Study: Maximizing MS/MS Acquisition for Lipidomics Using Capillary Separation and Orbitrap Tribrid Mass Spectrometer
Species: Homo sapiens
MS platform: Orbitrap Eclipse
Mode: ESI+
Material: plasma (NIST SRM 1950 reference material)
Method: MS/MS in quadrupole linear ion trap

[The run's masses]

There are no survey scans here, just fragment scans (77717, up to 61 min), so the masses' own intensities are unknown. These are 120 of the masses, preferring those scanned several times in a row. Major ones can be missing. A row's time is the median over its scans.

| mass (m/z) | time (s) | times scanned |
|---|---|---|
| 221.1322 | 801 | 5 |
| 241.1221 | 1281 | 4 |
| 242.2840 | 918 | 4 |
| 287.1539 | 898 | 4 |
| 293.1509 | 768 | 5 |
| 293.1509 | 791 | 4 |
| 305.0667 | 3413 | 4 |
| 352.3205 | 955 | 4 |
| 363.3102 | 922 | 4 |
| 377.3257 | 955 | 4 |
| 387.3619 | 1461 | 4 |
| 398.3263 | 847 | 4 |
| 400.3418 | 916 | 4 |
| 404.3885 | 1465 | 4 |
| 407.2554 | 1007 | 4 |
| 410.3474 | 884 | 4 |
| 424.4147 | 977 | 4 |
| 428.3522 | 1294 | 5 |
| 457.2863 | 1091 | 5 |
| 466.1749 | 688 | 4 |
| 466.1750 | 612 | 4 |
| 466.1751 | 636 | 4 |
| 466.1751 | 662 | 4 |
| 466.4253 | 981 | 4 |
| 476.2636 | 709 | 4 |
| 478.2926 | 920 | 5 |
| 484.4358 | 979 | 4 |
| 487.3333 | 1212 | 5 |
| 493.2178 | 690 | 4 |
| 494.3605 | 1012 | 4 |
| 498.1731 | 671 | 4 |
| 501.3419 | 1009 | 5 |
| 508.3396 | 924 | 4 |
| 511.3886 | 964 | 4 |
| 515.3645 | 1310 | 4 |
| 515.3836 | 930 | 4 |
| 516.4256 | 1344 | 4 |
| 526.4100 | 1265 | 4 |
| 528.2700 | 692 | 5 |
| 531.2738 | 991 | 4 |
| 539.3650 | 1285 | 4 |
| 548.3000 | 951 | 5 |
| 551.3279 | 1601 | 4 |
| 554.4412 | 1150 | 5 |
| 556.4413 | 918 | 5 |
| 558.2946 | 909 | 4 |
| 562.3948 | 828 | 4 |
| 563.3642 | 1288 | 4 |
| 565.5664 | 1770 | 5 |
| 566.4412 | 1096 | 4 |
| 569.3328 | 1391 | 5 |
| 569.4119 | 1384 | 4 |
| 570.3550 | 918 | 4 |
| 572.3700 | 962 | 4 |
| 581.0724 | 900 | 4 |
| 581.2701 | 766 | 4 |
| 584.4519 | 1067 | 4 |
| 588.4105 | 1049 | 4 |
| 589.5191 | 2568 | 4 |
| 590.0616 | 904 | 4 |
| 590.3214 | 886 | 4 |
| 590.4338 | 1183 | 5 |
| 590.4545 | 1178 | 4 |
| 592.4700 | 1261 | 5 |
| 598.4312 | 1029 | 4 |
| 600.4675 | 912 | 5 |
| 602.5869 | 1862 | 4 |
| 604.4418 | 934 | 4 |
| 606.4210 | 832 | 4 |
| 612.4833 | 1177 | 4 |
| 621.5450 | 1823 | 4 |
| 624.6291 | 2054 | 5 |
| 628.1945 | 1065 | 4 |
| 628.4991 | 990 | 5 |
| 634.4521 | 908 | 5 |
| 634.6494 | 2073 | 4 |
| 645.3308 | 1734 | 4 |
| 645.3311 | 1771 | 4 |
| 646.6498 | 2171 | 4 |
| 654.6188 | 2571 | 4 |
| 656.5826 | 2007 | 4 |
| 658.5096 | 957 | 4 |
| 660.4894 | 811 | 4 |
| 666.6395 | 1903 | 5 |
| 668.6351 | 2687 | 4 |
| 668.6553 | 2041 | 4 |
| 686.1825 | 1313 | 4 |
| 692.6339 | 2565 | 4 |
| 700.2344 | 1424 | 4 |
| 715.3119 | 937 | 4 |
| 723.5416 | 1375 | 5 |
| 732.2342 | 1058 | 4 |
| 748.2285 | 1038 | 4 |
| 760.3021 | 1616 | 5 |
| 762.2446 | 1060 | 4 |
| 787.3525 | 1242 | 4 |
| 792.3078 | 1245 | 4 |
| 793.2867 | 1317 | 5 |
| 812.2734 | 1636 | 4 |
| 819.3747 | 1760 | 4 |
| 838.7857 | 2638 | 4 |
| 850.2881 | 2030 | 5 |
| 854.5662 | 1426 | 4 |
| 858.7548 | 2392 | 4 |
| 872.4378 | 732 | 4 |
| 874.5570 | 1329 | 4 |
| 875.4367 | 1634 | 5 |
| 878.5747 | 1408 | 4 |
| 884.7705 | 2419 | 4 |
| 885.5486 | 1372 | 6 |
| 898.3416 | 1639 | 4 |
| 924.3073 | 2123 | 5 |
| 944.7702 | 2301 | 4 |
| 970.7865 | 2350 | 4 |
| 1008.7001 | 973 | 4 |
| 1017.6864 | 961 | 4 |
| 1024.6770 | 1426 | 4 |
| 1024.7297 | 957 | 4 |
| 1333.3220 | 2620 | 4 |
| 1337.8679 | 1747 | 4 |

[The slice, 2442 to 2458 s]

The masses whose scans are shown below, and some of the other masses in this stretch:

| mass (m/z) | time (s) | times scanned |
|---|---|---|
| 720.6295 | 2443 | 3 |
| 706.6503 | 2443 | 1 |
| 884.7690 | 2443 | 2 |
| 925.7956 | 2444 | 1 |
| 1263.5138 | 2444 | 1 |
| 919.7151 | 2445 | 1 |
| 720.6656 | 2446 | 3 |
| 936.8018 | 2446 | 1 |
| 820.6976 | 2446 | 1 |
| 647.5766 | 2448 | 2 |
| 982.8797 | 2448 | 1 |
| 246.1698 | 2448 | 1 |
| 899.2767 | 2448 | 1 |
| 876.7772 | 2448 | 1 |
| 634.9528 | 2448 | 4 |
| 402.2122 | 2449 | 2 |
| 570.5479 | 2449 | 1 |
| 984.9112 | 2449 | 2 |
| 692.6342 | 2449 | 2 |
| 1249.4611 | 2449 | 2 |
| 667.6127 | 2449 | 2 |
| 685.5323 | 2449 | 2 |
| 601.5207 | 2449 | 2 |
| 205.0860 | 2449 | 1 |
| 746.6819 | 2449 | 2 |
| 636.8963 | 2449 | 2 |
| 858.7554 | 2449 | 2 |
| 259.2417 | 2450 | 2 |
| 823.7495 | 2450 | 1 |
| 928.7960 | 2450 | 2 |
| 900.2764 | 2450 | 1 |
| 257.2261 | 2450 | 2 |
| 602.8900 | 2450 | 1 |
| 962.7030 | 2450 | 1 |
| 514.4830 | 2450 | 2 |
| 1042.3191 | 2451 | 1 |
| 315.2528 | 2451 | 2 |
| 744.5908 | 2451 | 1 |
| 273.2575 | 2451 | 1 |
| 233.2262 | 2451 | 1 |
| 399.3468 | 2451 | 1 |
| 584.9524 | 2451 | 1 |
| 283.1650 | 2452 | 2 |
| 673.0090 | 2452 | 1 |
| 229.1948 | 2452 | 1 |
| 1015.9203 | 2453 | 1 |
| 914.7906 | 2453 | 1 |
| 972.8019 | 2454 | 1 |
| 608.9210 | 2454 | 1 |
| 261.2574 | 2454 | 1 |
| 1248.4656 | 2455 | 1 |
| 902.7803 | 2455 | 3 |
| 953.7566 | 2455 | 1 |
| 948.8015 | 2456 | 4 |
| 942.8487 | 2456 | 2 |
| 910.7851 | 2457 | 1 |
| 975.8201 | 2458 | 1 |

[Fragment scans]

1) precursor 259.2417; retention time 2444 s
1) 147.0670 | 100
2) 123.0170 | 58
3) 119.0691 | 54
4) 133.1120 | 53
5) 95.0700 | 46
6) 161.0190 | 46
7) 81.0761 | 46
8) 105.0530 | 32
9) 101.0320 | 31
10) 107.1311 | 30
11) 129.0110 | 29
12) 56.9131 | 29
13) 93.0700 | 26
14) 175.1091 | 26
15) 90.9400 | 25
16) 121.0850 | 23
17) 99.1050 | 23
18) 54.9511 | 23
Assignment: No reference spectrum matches. No formula scored well.

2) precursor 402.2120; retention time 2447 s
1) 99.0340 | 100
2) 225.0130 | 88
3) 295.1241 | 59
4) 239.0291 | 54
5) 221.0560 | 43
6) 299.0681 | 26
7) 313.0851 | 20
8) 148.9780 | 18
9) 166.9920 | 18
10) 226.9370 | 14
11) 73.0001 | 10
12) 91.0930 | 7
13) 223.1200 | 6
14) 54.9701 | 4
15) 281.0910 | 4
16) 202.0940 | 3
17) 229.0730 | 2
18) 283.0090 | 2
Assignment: Reads as siloxane background ion. This scan alone may not settle the call.

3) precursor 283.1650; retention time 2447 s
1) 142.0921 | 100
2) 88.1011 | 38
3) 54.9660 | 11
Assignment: Best ion formula, uncertain: C14H23N2O4+. This scan alone may not settle the call. Much of the strong signal is not assigned to this ion.

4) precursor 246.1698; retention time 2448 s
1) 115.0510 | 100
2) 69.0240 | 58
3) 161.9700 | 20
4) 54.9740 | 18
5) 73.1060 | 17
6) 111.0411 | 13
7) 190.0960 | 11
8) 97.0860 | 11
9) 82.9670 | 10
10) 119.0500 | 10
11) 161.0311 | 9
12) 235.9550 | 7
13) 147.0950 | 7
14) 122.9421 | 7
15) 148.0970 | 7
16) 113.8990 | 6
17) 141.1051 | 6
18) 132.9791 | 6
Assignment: Best ion formula, uncertain: C12H24NO4+. Much of the strong signal is not assigned to this ion.

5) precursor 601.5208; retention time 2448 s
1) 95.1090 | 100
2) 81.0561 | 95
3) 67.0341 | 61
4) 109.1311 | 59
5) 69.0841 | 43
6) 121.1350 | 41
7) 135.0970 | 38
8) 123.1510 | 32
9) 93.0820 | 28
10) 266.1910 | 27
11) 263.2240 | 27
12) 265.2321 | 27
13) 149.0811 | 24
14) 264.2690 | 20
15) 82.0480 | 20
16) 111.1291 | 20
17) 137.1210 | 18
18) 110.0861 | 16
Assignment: Best ion formula, uncertain: C39H69O4+. This scan alone may not settle the call. Much of the strong signal is not assigned to this ion.

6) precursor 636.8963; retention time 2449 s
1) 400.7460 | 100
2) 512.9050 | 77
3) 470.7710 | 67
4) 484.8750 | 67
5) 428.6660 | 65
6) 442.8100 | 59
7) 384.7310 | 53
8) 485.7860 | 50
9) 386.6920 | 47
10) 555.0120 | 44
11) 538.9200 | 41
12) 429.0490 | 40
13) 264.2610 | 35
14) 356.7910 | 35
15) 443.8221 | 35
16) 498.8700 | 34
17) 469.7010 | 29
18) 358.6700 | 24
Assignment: Reads as inorganic or metal-containing ion.

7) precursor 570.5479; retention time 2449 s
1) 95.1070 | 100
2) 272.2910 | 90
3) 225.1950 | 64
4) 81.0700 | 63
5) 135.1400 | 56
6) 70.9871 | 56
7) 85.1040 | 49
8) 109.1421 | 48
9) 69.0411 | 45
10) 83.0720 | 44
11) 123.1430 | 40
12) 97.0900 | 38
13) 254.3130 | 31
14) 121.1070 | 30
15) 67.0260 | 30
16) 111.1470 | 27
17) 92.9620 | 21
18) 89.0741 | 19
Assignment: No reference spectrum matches. No formula scored well.

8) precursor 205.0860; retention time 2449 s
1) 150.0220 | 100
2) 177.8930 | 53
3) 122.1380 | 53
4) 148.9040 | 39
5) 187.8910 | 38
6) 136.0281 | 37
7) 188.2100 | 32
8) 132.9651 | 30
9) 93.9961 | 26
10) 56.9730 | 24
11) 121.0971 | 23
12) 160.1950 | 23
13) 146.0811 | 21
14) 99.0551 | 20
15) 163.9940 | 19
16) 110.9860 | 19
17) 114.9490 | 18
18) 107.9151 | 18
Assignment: Best ion formula, uncertain: C12H13O3+. Much of the strong signal is not assigned to this ion.

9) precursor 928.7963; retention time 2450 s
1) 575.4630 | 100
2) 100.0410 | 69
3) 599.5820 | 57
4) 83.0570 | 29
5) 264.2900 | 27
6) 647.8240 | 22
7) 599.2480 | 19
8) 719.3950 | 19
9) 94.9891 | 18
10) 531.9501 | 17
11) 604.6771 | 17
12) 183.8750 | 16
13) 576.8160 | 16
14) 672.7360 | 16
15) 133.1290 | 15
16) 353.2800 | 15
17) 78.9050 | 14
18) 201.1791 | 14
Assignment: Best ion formula, uncertain: C58H106NO7+.

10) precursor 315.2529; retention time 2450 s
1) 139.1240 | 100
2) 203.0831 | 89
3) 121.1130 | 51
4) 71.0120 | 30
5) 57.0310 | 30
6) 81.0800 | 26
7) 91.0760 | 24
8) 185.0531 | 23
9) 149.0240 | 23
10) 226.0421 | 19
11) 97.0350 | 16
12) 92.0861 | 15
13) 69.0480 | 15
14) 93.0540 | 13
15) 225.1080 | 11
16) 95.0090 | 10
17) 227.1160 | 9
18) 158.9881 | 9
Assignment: Best ion formula, uncertain: C18H35O4+. This scan alone may not settle the call. Much of the strong signal is not assigned to this ion.

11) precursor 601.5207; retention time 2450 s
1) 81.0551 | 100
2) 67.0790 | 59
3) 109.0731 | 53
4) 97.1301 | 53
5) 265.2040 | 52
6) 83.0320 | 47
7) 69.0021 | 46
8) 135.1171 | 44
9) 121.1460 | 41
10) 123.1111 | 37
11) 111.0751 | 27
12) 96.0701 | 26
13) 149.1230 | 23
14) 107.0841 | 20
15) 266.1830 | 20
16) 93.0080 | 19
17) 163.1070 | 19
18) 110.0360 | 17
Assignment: The ion is C39H69O4+. This scan alone may not settle the call. Much of the strong signal is not assigned to this ion.

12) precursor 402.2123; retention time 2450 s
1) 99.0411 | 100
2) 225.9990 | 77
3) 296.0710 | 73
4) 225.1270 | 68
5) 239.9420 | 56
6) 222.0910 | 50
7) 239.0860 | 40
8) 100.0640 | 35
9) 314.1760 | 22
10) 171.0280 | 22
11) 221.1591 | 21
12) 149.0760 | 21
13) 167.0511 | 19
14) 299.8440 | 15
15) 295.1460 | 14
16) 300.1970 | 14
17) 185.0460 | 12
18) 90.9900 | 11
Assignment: Best ion formula, uncertain: C19H32NO8+. Much of the strong signal is not assigned to this ion.

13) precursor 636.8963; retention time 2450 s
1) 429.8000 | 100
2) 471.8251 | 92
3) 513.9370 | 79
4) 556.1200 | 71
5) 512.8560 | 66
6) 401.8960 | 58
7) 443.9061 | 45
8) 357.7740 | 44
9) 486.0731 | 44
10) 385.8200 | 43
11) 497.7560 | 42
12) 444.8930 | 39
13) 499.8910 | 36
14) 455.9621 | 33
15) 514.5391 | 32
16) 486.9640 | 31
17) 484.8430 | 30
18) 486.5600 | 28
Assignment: Reads as inorganic or metal-containing ion.

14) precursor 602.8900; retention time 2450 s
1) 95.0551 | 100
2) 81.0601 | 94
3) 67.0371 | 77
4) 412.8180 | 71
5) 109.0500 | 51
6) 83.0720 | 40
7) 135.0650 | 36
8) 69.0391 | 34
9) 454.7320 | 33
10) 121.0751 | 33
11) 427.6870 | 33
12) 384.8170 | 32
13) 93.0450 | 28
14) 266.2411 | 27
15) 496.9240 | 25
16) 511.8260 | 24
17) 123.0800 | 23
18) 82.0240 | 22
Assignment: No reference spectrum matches. No formula scored well. Losses from the precursor: C3H9NO2 to 511.8260.

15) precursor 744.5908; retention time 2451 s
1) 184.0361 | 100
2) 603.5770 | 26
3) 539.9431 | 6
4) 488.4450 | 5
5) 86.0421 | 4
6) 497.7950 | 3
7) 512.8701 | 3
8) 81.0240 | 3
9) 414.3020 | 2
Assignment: Best ion formula, uncertain: C42H83NO7P+.
Assigned peaks:
  m/z 184.0361 C4H11NO5P+
  m/z 488.4450 C32H58NO2+

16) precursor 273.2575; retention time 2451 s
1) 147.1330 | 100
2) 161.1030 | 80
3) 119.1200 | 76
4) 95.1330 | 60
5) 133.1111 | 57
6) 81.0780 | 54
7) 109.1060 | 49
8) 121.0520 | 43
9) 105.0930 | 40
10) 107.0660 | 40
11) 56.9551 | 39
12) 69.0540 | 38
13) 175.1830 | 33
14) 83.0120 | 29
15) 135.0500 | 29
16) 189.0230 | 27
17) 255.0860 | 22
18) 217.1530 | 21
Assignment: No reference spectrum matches. No formula scored well.

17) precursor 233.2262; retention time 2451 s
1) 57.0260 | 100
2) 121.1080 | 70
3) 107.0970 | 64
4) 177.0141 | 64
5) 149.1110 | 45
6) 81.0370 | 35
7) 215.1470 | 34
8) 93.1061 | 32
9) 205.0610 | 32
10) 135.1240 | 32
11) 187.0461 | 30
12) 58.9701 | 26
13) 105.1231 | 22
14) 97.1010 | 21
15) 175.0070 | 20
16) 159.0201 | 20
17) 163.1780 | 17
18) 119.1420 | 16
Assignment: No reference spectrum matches. No formula scored well.

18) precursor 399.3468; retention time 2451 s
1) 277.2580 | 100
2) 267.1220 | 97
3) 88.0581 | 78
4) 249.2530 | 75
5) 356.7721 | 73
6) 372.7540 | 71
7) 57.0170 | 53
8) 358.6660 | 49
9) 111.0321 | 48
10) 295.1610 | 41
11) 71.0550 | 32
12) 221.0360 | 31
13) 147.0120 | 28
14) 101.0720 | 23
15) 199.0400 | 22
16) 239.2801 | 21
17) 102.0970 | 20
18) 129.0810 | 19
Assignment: Best ion formula, uncertain: C24H47O4+. Much of the strong signal is not assigned to this ion.

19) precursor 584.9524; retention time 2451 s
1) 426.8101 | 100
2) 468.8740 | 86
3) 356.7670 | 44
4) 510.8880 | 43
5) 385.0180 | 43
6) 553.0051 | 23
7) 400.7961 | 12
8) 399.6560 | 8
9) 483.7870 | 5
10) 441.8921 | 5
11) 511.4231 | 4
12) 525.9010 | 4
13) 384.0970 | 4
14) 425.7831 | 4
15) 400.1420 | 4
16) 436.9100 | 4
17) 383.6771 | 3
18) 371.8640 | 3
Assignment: Reads as inorganic or metal-containing ion.

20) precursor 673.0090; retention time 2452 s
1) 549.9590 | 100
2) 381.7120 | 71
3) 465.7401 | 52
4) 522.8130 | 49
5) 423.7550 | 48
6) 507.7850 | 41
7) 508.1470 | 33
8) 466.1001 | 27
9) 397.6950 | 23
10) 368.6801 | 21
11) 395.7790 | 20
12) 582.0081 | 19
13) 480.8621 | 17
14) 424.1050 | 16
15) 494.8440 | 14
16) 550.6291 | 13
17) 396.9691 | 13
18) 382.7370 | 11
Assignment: Reads as inorganic or metal-containing ion.

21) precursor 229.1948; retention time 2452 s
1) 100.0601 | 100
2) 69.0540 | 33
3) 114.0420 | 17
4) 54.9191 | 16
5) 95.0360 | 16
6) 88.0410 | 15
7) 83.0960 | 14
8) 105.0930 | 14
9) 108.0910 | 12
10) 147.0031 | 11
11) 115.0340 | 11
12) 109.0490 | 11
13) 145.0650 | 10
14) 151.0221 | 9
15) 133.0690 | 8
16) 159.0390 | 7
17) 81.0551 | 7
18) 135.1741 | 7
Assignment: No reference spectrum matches. No formula scored well.

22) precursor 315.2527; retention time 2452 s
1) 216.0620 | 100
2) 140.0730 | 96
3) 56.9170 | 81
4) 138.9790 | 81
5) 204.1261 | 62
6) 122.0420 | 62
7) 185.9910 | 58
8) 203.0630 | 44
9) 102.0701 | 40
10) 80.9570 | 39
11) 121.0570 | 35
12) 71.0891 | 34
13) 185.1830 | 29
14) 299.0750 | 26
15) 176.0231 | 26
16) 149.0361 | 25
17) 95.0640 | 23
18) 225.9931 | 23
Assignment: Best ion formula, uncertain: C18H35O4+. This scan alone may not settle the call. Much of the strong signal is not assigned to this ion.

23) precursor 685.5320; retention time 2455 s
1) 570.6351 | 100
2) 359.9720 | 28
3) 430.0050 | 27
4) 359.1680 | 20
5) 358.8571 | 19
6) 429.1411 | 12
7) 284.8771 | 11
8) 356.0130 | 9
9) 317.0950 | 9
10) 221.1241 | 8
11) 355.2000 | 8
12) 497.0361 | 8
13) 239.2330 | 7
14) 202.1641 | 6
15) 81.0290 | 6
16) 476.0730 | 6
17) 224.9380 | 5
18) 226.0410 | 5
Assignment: Best ion formula, uncertain: C45H74KO2+. Another ion of the same compound would help confirm this. Much of the strong signal is not assigned to this ion.

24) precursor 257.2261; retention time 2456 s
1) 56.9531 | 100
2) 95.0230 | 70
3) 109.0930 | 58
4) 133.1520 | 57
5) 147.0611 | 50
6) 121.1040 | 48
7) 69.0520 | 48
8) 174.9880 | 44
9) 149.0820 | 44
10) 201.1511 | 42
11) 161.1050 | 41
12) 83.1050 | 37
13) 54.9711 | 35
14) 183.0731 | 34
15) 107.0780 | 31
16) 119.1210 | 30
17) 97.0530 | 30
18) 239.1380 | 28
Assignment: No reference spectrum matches. No formula scored well.

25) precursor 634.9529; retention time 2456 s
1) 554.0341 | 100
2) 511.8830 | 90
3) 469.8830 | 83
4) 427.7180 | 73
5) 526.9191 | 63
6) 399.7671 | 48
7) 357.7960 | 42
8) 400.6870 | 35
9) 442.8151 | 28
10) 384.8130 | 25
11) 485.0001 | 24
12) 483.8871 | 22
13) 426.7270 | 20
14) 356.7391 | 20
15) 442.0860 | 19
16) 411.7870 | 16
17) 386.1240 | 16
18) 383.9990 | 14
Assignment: Reads as inorganic or metal-containing ion.

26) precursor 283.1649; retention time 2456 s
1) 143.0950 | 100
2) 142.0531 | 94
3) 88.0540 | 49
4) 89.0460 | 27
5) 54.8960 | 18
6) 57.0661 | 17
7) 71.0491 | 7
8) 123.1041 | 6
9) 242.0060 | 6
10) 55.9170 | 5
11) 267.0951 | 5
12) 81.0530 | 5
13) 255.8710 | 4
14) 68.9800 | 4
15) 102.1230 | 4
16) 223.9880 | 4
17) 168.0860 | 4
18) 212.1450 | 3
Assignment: Best ion formula, uncertain: C14H23N2O4+. This scan alone may not settle the call.

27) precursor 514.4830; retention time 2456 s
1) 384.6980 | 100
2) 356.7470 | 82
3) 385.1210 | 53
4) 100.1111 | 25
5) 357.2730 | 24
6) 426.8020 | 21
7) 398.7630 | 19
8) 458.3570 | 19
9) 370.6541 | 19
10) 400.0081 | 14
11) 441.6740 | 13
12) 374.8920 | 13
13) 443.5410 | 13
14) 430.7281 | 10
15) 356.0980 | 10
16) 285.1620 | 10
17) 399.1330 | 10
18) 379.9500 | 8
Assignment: Best ion formula, uncertain: C31H64NO4+. This scan alone may not settle the call. Much of the strong signal is not assigned to this ion.

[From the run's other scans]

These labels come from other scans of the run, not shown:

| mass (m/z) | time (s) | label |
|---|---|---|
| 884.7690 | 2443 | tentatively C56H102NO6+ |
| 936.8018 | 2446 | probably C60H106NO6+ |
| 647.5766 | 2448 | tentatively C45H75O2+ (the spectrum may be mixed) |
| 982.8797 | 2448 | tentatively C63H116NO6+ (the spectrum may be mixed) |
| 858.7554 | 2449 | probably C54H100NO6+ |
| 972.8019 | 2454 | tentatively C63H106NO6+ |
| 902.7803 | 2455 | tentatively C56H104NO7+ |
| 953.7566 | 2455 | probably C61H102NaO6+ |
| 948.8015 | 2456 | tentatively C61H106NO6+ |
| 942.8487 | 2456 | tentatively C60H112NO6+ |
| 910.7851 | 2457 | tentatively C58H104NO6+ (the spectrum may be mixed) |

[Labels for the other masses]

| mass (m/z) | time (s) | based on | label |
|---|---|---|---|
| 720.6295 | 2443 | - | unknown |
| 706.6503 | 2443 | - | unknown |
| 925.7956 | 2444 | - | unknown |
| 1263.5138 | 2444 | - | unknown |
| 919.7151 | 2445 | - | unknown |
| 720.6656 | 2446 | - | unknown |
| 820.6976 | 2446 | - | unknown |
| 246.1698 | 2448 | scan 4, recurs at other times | tentatively C12H24NO4+ (the spectrum may be mixed) (perhaps background, or a peak's tail) |
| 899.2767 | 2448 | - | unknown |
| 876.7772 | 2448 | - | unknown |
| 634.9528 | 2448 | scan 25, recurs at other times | probably an inorganic or metal-containing ion (perhaps background, or a peak's tail) |
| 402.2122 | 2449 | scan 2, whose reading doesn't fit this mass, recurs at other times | unknown (perhaps background, or a peak's tail) |
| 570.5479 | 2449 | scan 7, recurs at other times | unknown (perhaps background, or a peak's tail) |
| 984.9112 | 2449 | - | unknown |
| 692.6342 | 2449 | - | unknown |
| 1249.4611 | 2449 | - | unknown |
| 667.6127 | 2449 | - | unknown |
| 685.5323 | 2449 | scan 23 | tentatively C45H74KO2+ (the spectrum may be mixed) |
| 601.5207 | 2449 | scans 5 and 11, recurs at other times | tentatively C39H69O4+ (the spectrum may be mixed) (perhaps background, or a peak's tail) |
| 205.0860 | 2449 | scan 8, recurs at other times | tentatively C12H13O3+ (the spectrum may be mixed) (perhaps background, or a peak's tail) |
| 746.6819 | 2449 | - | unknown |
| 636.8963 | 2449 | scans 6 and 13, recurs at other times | probably an inorganic or metal-containing ion (perhaps background, or a peak's tail) |
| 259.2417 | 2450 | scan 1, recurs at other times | unknown (perhaps background, or a peak's tail) |
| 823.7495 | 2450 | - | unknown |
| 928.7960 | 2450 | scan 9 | tentatively C58H106NO7+ |
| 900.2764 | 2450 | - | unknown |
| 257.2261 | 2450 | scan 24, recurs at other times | unknown (perhaps background, or a peak's tail) |
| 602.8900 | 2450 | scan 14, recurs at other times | unknown (perhaps background, or a peak's tail) |
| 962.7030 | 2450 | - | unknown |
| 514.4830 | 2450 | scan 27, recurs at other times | tentatively C31H64NO4+ (the spectrum may be mixed) (perhaps background, or a peak's tail) |
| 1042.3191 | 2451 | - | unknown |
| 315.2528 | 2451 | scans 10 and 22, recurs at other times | tentatively C18H35O4+ (the spectrum may be mixed) (perhaps background, or a peak's tail) |
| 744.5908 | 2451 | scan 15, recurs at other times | tentatively C42H83NO7P+ (perhaps background, or a peak's tail) |
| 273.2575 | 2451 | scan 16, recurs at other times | unknown (perhaps background, or a peak's tail) |
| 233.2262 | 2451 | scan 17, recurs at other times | unknown (perhaps background, or a peak's tail) |
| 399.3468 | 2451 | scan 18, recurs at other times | tentatively C24H47O4+ (the spectrum may be mixed) (perhaps background, or a peak's tail) |
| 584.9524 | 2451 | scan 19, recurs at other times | probably an inorganic or metal-containing ion (perhaps background, or a peak's tail) |
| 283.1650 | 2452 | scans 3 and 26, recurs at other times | tentatively C14H23N2O4+ (the spectrum may be mixed) (perhaps background, or a peak's tail) |
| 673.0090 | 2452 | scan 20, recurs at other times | probably an inorganic or metal-containing ion (perhaps background, or a peak's tail) |
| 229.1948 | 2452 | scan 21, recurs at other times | unknown (perhaps background, or a peak's tail) |
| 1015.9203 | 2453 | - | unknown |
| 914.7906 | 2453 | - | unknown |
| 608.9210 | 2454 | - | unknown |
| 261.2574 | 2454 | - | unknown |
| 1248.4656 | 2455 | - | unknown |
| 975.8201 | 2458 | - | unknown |